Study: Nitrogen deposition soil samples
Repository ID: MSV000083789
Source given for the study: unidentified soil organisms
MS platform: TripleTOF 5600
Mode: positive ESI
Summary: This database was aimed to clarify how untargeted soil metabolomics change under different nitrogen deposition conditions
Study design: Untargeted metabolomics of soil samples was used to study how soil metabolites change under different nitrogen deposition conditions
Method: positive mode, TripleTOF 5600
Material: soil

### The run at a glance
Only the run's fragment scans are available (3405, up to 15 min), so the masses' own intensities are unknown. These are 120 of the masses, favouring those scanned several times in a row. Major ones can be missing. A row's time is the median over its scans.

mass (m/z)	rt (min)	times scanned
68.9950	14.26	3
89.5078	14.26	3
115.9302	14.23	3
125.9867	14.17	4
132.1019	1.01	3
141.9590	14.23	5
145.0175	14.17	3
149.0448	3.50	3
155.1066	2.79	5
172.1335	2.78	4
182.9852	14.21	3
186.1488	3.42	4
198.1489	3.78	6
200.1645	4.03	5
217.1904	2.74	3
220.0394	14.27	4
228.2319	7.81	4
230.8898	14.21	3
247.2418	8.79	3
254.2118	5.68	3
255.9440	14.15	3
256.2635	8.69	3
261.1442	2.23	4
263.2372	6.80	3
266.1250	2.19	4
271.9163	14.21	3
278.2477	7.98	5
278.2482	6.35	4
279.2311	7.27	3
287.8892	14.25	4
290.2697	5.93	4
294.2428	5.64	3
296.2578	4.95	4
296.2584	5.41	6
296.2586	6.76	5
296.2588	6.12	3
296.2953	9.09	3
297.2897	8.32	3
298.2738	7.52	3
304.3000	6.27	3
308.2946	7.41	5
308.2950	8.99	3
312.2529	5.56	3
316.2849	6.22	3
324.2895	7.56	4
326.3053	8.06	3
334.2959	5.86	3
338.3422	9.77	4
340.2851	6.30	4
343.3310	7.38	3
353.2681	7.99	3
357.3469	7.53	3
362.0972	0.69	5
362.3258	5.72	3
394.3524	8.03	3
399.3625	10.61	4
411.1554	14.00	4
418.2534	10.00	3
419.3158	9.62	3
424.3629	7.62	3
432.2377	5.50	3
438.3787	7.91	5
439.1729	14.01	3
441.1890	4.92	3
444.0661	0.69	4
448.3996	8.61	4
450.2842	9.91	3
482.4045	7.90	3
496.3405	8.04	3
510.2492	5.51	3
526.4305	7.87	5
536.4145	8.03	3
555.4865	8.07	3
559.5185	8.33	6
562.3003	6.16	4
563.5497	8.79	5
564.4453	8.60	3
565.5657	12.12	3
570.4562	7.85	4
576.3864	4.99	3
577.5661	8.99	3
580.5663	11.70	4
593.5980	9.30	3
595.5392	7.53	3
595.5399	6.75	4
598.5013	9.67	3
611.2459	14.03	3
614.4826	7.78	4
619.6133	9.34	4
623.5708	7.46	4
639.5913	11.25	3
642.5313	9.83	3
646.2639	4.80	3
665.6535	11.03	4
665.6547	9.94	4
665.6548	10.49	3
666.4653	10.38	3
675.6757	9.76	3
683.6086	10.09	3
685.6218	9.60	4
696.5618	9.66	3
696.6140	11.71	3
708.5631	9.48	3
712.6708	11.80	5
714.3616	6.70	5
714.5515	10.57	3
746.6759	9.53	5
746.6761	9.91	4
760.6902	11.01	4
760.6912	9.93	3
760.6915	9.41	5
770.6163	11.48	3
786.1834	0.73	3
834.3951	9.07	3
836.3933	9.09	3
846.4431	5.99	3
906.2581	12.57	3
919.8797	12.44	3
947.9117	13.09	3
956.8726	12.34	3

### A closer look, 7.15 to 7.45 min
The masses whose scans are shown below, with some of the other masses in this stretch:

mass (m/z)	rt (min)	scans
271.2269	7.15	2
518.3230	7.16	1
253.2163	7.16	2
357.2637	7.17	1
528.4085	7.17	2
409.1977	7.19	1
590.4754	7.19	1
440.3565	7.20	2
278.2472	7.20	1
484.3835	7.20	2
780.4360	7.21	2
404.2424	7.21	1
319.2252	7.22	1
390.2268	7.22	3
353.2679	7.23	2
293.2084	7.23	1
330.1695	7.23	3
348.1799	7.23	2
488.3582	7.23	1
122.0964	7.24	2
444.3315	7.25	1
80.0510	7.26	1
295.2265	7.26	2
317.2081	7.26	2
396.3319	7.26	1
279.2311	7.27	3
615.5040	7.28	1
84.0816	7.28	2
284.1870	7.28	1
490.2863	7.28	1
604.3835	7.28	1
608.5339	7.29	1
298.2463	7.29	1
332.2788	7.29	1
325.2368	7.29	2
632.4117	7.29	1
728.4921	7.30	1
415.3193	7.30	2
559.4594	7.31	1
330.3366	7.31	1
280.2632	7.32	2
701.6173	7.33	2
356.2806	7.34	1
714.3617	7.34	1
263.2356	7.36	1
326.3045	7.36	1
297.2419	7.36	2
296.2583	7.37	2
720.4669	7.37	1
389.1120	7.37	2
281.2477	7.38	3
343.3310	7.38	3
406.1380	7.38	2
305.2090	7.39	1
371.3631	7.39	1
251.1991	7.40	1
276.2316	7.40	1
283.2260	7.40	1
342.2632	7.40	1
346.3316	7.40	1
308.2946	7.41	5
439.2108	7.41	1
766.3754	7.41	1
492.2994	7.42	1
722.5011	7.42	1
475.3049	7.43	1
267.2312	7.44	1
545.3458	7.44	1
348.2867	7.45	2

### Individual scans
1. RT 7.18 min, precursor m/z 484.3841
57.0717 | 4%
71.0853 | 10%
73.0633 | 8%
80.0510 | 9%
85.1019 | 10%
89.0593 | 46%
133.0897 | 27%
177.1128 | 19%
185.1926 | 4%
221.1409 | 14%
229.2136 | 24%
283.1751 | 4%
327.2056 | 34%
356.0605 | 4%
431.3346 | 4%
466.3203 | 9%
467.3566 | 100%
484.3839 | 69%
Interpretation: Ion formula C24H54NO8+; adduct and structure open. Confidence 1.00. Class: Organooxygen compounds.
Peak formulas, by exact mass:
  484.3839 precursor
  467.3566 C24H51O8+ (NH3 lost)
  431.3346 C24H47O6+ (2 H2O + NH3 lost)
  177.1128 C8H17O4+
  89.0593 C4H9O2+
  85.1019 C6H13+
  73.0633 C4H9O+
  71.0853 C5H11+

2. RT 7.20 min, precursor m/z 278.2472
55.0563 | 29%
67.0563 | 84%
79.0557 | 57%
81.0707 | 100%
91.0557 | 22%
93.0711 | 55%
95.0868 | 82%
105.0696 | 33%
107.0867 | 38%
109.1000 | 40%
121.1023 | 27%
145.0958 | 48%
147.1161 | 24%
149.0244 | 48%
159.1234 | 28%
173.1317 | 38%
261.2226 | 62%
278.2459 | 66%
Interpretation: A weak lead: FA 18:3 amide, C18H31NO, [M+H]+. Confidence 0.64.
Peak formulas, by exact mass:
  278.2459 precursor
  261.2226 C18H29O+ (NH3 lost)
  147.1161 C11H15+ (C7H17NO lost)
  121.1023 C9H13+ (C9H19NO lost)
  109.1000 C8H13+ (C10H19NO lost)
  107.0867 C8H11+ (C10H21NO lost)
  105.0696 C8H9+ (C10H23NO lost)
  95.0868 C7H11+ (C11H21NO lost)
  93.0711 C7H9+ (C11H23NO lost)
  91.0557 C7H7+ (C11H25NO lost)
  81.0707 C6H9+ (C12H23NO lost)
  79.0557 C6H7+ (C12H25NO lost)

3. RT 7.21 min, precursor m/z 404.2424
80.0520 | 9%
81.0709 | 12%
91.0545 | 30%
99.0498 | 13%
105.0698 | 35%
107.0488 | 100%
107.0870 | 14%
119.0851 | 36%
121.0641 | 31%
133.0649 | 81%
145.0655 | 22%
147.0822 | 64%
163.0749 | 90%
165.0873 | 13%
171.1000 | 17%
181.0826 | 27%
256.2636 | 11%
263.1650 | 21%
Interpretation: Ion formula C23H34NO5+; adduct and structure open. Confidence 0.98.
Peak formulas, by exact mass:
  263.1650 C16H23O3+ (C7H11NO2 lost)
  171.1000 C9H15O3+
  163.0749 C10H11O2+
  145.0655 C10H9O+
  133.0649 C9H9O+
  121.0641 C8H9O+
  119.0851 C9H11+
  107.0870 C8H11+
  107.0488 C7H7O+
  105.0698 C8H9+
  91.0545 C7H7+
  81.0709 C6H9+

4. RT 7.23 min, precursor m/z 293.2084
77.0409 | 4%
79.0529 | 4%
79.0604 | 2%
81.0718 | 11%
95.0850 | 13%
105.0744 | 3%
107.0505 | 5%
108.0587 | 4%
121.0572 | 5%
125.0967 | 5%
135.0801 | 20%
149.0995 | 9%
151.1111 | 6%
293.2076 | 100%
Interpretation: Ion formula C16H30NaO3+; adduct and structure open. This ion alone may not settle the call. Confidence 0.92.
Peak formulas, by exact mass:
  293.2076 precursor
  151.1111 C10H15O+
  135.0801 C9H11O+
  125.0967 C8H13O+ (C8H17NaO2 lost)
  107.0505 C7H7O+
  95.0850 C7H11+ (C9H19NaO3 lost)

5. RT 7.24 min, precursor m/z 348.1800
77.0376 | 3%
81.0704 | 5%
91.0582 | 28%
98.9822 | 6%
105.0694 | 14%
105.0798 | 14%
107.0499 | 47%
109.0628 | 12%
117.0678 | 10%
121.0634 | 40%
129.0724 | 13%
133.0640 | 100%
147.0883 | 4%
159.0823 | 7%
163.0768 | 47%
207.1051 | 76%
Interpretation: Ion formula C19H26NO5+; adduct and structure open. Confidence 0.97.
Peak formulas, by exact mass:
  163.0768 C10H11O2+ (C9H15NO3 lost)
  133.0640 C9H9O+
  121.0634 C8H9O+
  107.0499 C7H7O+
  105.0694 C8H9+
  81.0704 C6H9+

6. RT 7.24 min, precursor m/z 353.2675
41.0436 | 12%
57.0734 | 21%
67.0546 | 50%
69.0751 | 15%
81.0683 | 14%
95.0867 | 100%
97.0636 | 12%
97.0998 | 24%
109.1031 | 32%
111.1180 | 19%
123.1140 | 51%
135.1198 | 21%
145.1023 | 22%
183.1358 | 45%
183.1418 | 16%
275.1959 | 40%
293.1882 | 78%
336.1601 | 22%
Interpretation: Tentative composition C21H37O4+. Some main peaks are unassigned, so the spectrum may be mixed.

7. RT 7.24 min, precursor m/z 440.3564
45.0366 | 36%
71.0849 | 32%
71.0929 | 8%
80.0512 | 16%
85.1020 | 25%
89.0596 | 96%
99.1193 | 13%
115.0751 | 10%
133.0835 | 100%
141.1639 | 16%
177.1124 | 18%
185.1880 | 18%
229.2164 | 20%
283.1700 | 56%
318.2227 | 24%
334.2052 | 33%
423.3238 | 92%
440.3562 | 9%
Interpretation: Ion formula C22H50NO7+; adduct and structure open. A better scan would help confirm this.

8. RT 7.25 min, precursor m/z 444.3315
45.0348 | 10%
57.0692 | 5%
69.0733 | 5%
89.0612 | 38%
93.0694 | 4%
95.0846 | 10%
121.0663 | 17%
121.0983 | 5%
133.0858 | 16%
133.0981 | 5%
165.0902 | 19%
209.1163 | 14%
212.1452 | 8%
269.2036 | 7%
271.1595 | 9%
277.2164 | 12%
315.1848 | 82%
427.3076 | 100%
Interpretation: Likely CC(C)(C)CC(C)(C)c1ccc(OCCOCCOCCOCCOCCO)cc1 (C24H42O6, [M+NH4]+). Confidence 0.72. Class: Benzene and substituted derivatives.
Possible structures for C24H42O6 [M+NH4]+ (probability):
  0.72 CC(C)(C)CC(C)(C)c1ccc(OCCOCCOCCOCCOCCO)cc1
  0.03 CCCCCC(C)(C)c1ccc(OCCOCCOCCOCCOCCO)cc1
  0.25 not listed
Peak formulas, by exact mass:
  427.3076 C24H43O6+ (NH3 lost)
  212.1452 C15H18N+
  209.1163 C12H17O3+
  165.0902 C10H13O2+
  95.0846 C7H11+
  93.0694 C7H9+
  57.0692 C4H9+ (*C(C)(C)C)
  45.0348 C2H5O+

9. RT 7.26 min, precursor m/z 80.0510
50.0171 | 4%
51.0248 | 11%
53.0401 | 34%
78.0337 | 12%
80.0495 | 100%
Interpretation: Losses from the precursor: HCN to 53.0401. Fragments with one fitting formula: 78.0337 C5H4N+.

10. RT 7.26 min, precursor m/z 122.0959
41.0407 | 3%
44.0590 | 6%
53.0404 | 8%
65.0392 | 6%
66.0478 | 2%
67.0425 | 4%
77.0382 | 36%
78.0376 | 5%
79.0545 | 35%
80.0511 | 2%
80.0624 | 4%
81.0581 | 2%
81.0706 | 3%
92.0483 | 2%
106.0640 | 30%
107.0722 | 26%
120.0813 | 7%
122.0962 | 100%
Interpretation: Ion C8H12N+, likely [M+H]+ of C8H11N; structure open. Confidence 0.95. Class: Pyridines and derivatives.
Possible structures for C8H11N [M+H]+ (probability):
  0.29 2,4,6-Trimethylpyridine, Cc1cc(C)nc(C)c1
  0.06 2,3,6-trimethylpyridine, Cc1ccc(C)c(C)n1
  0.65 not listed
Peak formulas, by exact mass:
  122.0962 precursor
  106.0640 C7H8N+ (CH4 lost)
  92.0483 C6H6N+ (C2H6 lost)
  81.0706 C6H9+ (C2H3N lost)
  79.0545 C6H7+ (C2H5N lost)
  77.0382 C6H5+ (C2H7N lost)
  65.0392 C5H5+ (C3H7N lost)

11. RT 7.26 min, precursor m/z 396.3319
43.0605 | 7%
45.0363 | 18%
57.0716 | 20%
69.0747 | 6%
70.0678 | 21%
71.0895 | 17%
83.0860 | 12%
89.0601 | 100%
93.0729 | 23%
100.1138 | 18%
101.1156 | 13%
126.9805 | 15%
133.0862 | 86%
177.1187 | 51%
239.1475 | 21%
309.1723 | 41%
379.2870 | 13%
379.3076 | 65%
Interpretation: Tentative composition C20H46NO6+. Confidence 0.61.
Peak formulas, by exact mass:
  379.3076 C20H43O6+ (NH3 lost)
  239.1475 C10H23O6+ (C10H23N lost)
  133.0862 C6H13O3+
  89.0601 C4H9O2+
  83.0860 C6H11+

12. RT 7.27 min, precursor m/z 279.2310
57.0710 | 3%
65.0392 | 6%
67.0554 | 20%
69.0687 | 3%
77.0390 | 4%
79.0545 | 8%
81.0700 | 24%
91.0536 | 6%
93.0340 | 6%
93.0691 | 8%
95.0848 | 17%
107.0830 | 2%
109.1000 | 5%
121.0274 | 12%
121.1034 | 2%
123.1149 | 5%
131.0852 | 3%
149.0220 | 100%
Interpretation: Tentative composition C18H31O2+. Some main peaks are unassigned, so the spectrum may be mixed.

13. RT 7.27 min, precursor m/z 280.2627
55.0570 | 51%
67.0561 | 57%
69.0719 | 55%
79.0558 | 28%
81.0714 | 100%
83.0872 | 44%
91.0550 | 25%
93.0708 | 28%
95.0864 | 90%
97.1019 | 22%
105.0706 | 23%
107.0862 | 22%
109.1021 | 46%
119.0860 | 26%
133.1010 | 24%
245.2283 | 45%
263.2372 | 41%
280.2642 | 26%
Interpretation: Ion formula C18H34NO+; adduct and structure open. Confidence 1.00. Class: Fatty Acyls.
Peak formulas, by exact mass:
  280.2642 precursor
  263.2372 C18H31O+ (NH3 lost)
  245.2283 C18H29+ (H2O + NH3 lost)
  133.1010 C10H13+
  119.0860 C9H11+
  109.1021 C8H13+ (C10H21NO lost)
  107.0862 C8H11+ (C10H23NO lost)
  105.0706 C8H9+
  97.1019 C7H13+ (C11H21NO lost)
  95.0864 C7H11+ (C11H23NO lost)
  93.0708 C7H9+ (C11H25NO lost)
  91.0550 C7H7+
  81.0714 C6H9+ (C12H25NO lost)

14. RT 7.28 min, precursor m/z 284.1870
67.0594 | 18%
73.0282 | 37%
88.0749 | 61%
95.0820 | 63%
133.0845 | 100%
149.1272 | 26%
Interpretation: Fragments with one fitting formula: 88.0749 C4H10NO+, 73.0282 C3H5O2+.

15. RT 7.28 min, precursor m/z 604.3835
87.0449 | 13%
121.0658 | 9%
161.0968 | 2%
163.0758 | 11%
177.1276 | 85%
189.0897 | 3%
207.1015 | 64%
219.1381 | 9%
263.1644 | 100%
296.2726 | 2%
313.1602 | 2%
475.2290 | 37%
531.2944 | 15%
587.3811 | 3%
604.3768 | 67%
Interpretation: Fragments with one fitting formula: 121.0658 C8H9O+, 87.0449 C4H7O2+. Formula candidates: C34H54NO8+ 0.27.

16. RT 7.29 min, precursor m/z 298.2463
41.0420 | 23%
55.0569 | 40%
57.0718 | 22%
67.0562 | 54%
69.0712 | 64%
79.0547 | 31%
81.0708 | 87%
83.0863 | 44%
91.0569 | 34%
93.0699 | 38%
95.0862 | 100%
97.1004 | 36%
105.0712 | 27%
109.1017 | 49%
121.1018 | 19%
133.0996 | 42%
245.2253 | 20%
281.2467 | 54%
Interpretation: Fragments with one fitting formula: 97.1004 C7H13+, 95.0862 C7H11+, 93.0699 C7H9+, 83.0863 C6H11+, 81.0708 C6H9+, 79.0547 C6H7+, 69.0712 C5H9+.

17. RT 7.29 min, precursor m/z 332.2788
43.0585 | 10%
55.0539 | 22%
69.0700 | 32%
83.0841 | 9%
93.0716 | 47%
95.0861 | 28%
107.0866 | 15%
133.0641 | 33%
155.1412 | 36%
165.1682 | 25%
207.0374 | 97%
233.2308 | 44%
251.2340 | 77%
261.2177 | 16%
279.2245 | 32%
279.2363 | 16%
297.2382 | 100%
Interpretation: Fragments with one fitting formula: 107.0866 C8H11+, 95.0861 C7H11+, 83.0841 C6H11+, 69.0700 C5H9+, 55.0539 C4H7+.

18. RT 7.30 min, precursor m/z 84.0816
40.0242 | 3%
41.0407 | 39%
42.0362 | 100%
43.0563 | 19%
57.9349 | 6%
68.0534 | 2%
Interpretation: Ion formula C5H10N+; adduct and structure open. A better scan would help confirm this. Some main peaks are unassigned, so the spectrum may be mixed.

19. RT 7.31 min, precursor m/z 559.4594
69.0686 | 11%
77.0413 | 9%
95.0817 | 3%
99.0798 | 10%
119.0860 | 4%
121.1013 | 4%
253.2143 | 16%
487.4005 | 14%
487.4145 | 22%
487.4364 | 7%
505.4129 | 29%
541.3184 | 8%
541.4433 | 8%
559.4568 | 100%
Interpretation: Ion C32H63O7+, likely [M+H]+ of C32H62O7; structure open. A better scan would help confirm this. Confidence 0.72.
Peak formulas, by exact mass:
  559.4568 precursor
  541.4433 C32H61O6+ (H2O lost)
  505.4129 C28H57O7+ (C4H6 lost)
  487.4364 C29H59O5+ (C3H4O2 lost)
  487.4145 C32H55O3+
  487.4005 C28H55O6+ (C4H8O lost)
  253.2143 C16H29O2+
  121.1013 C9H13+
  119.0860 C9H11+
  99.0798 C6H11O+
  69.0686 C5H9+

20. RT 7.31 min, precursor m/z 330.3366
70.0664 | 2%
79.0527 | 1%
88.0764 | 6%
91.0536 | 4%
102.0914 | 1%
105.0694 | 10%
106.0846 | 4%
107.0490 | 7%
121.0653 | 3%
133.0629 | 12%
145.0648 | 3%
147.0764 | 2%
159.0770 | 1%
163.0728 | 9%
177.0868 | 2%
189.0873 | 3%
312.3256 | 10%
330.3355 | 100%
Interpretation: Tentative composition C20H44NO2+.

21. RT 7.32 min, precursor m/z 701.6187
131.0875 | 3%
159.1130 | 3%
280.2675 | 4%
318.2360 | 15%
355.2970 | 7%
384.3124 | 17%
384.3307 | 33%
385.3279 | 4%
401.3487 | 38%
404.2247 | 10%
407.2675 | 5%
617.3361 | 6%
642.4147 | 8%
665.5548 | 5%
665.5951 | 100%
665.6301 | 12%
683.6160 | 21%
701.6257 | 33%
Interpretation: Tentatively CCCCCCC(O)CCCCCCCCCCC(=O)NCc1cccc(CNC(=O)CCCCCCCCCCC(O)CCCCCC)c1 or a related isomer (C44H80N2O4, [M+H]+). Confidence 0.52. Class: Fatty Acyls.
Peak formulas, by exact mass:
  701.6257 precursor
  665.5951 C44H77N2O2+ (2 H2O lost)
  384.3124 C22H42NO4+

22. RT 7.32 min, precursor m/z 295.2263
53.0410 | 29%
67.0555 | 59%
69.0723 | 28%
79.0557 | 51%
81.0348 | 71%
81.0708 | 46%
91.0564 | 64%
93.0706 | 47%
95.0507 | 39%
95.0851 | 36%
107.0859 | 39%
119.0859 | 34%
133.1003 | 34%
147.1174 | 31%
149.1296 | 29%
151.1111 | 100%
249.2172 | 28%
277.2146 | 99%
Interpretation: Ion C18H31O3+, likely [M+H]+ of C18H30O3; structure open. Confidence 0.95. Class: Fatty Acyls.
Peak formulas, by exact mass:
  277.2146 C18H29O2+ (H2O lost)
  151.1111 C10H15O+ (C8H16O2 lost)
  147.1174 C11H15+ (C7H16O3 lost)
  133.1003 C10H13+ (C8H18O3 lost)
  119.0859 C9H11+ (C9H20O3 lost)
  107.0859 C8H11+ (C10H20O3 lost)
  95.0851 C7H11+
  93.0706 C7H9+
  81.0708 C6H9+
  81.0348 C5H5O+
  67.0555 C5H7+

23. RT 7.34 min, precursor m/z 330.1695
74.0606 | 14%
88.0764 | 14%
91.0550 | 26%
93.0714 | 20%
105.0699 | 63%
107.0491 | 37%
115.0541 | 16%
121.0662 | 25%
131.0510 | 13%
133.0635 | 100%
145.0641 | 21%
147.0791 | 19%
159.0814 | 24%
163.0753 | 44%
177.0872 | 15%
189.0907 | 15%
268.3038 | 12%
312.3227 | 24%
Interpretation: Tentatively c1cc(OCC2CO2)ccc1Cc1ccc(OCC2CO2)cc1 or a related isomer (C19H20O4, [M+NH4]+). Confidence 0.55. Class: Benzene and substituted derivatives.
Possible structures for C19H20O4 [M+NH4]+ (probability):
  0.30 c1cc(OCC2CO2)ccc1Cc1ccc(OCC2CO2)cc1
  0.12 c1ccc(OCC2CO2)c(Cc2ccccc2OCC2CO2)c1
  0.07 c1ccc(OCC2CO2)c(Cc2ccc(OCC3CO3)cc2)c1
  0.51 not listed
Peak formulas, by exact mass:
  189.0907 C12H13O2+ (C7H11NO2 lost)
  163.0753 C10H11O2+ (C9H13NO2 lost)
  159.0814 C11H11O+ (C8H13NO3 lost)
  147.0791 C10H11O+ (C9H13NO3 lost)
  145.0641 C10H9O+ (C9H15NO3 lost)
  133.0635 C9H9O+ (C10H15NO3 lost)
  121.0662 C8H9O+
  115.0541 C9H7+
  107.0491 C7H7O+
  105.0699 C8H9+
  91.0550 C7H7+

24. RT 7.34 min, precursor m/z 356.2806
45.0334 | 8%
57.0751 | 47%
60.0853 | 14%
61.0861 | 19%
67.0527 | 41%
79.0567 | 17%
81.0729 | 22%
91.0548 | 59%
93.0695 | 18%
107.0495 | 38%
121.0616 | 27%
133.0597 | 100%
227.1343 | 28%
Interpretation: Tentative composition C20H38NO4+. A better scan would help confirm this.

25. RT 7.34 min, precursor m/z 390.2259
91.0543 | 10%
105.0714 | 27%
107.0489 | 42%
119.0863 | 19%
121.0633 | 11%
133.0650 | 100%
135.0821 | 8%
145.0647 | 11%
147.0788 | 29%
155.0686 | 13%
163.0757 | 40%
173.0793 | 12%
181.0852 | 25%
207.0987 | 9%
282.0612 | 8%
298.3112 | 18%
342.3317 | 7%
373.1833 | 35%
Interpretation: Ion formula C22H32NO5+; adduct and structure open. Confidence 0.99.
Peak formulas, by exact mass:
  181.0852 C10H13O3+
  173.0793 C8H13O4+
  163.0757 C10H11O2+
  145.0647 C10H9O+
  133.0650 C9H9O+
  121.0633 C8H9O+
  119.0863 C9H11+
  107.0489 C7H7O+
  91.0543 C7H7+

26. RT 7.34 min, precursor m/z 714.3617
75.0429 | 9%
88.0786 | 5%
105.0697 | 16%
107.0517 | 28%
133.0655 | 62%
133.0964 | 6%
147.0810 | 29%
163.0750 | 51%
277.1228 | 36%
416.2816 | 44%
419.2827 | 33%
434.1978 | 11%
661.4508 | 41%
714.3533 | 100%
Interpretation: Fragments with one fitting formula: 133.0964 C5H13N2O2+, 105.0697 C8H9+, 75.0429 C3H7O2+.

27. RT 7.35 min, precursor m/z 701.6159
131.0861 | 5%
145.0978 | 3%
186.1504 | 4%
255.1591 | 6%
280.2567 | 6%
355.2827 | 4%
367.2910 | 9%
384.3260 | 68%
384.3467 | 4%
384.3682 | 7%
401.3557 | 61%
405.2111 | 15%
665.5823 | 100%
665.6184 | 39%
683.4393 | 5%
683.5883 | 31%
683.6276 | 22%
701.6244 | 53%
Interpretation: Tentative composition C44H81N2O4+. A better scan would help confirm this.

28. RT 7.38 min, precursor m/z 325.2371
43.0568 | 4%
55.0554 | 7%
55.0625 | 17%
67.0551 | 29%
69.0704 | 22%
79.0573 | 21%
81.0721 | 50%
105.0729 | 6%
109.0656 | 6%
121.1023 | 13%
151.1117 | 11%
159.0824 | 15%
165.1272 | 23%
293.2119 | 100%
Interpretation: Tentative composition C19H33O4+. Confidence 0.61.
Peak formulas, by exact mass:
  293.2119 C18H29O3+ (CH4O lost)
  165.1272 C11H17O+ (C8H16O3 lost)
  151.1117 C10H15O+ (C9H18O3 lost)
  121.1023 C9H13+
  109.0656 C7H9O+
  69.0704 C5H9+
  67.0551 C5H7+
  55.0554 C4H7+

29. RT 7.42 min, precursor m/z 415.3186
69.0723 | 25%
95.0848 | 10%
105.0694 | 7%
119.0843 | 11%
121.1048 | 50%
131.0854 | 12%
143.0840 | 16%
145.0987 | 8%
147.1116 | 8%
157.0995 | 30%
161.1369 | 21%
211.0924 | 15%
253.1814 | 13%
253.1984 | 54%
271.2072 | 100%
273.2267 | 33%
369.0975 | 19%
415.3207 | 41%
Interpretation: Tentatively diosgenin, CC1CCC2(OC1)OC1CC3C4CC=C5CC(O)CCC5(C)C4CCC3(C)C1C2C or a related isomer (C27H42O3, [M+H]+).

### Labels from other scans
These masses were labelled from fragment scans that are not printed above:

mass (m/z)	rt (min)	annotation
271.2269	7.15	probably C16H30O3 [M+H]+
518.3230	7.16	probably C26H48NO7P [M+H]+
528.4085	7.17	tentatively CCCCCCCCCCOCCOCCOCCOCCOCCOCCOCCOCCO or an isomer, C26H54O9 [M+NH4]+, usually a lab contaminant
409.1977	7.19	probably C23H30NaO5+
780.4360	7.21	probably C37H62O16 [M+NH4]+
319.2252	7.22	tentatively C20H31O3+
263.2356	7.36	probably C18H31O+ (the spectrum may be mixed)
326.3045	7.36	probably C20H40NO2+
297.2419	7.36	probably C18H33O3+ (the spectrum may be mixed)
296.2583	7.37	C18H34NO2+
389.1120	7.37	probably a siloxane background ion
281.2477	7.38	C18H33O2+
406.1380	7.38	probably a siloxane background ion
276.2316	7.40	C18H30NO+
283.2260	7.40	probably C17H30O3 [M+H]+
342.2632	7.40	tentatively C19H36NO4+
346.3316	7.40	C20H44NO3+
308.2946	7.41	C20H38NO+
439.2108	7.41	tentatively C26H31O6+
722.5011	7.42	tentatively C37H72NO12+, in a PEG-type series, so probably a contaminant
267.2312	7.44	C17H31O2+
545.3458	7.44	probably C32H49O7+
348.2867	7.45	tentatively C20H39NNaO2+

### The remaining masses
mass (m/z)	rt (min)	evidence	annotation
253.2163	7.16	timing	probably [M+H-H2O]+ of the molecule that gives 271.2269 (C16H30O3)
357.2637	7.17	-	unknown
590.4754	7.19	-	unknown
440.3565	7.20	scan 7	probably C22H50NO7+
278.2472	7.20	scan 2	tentatively FA 18:3 amide, C18H31NO [M+H]+
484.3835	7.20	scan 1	C24H54NO8+
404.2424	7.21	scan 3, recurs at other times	C23H34NO5+ (perhaps background, or a peak's tail)
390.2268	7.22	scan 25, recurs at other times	C22H32NO5+ (perhaps background, or a peak's tail)
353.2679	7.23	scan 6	tentatively C21H37O4+ (the spectrum may be mixed)
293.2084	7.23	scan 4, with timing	probably [M+Na]+ of the molecule that gives 271.2269 (C16H30O3)
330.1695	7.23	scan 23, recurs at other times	tentatively c1cc(OCC2CO2)ccc1Cc1ccc(OCC2CO2)cc1 or an isomer, C19H20O4 [M+NH4]+, usually a lab contaminant (perhaps background, or a peak's tail)
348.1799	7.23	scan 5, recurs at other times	C19H26NO5+ (perhaps background, or a peak's tail)
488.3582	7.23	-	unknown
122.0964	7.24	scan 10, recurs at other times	probably C8H11N [M+H]+ (perhaps background, or a peak's tail)
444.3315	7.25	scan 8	likely CC(C)(C)CC(C)(C)c1ccc(OCCOCCOCCOCCOCCO)cc1, C24H42O6 [M+NH4]+, usually a lab contaminant
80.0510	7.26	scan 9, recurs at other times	unknown (perhaps background, or a peak's tail)
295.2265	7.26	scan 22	probably C18H30O3 [M+H]+
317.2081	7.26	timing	probably [M+Na]+ of the molecule that gives 295.2265 (C18H30O3)
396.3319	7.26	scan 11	tentatively C20H46NO6+
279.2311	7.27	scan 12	tentatively C18H31O2+ (the spectrum may be mixed)
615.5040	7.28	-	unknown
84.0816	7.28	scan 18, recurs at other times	probably C5H10N+ (the spectrum may be mixed) (perhaps background, or a peak's tail)
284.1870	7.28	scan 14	unknown
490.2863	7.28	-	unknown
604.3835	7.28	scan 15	unknown
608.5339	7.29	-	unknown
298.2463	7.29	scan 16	unknown
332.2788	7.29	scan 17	unknown
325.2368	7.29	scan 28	tentatively C19H33O4+
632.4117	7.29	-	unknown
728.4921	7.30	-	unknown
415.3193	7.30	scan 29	tentatively diosgenin or an isomer, C27H42O3 [M+H]+
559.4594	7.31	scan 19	probably C32H62O7 [M+H]+
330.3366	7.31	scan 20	tentatively C20H44NO2+
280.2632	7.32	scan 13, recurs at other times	C18H34NO+ (perhaps background, or a peak's tail)
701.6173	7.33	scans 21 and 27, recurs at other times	tentatively CCCCCCC(O)CCCCCCCCCCC(=O)NCc1cccc(CNC(=O)CCCCCCCCCCC(O)CCCCCC)c1 or an isomer, C44H80N2O4 [M+H]+, usually a lab contaminant (perhaps background, or a peak's tail)
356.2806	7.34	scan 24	tentatively C20H38NO4+
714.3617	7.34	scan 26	unknown
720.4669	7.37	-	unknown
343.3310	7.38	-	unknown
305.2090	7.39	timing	probably [M+Na]+ of the molecule that gives 283.2260 (C17H30O3)
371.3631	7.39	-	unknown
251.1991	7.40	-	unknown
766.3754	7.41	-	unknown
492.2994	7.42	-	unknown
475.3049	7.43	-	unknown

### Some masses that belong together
- At 7.15 min, 3 masses probably come from one molecule, C16H30O3: 271.2269 [M+H]+, 293.2084 [M+Na]+ and 253.2163 [M+H-H2O]+.
- At 7.26 min, 2 masses probably come from one molecule, C18H30O3: 295.2265 [M+H]+ and 317.2081 [M+Na]+.
- At 7.40 min, 2 masses probably come from one molecule, C17H30O3: 283.2260 [M+H]+ and 305.2090 [M+Na]+.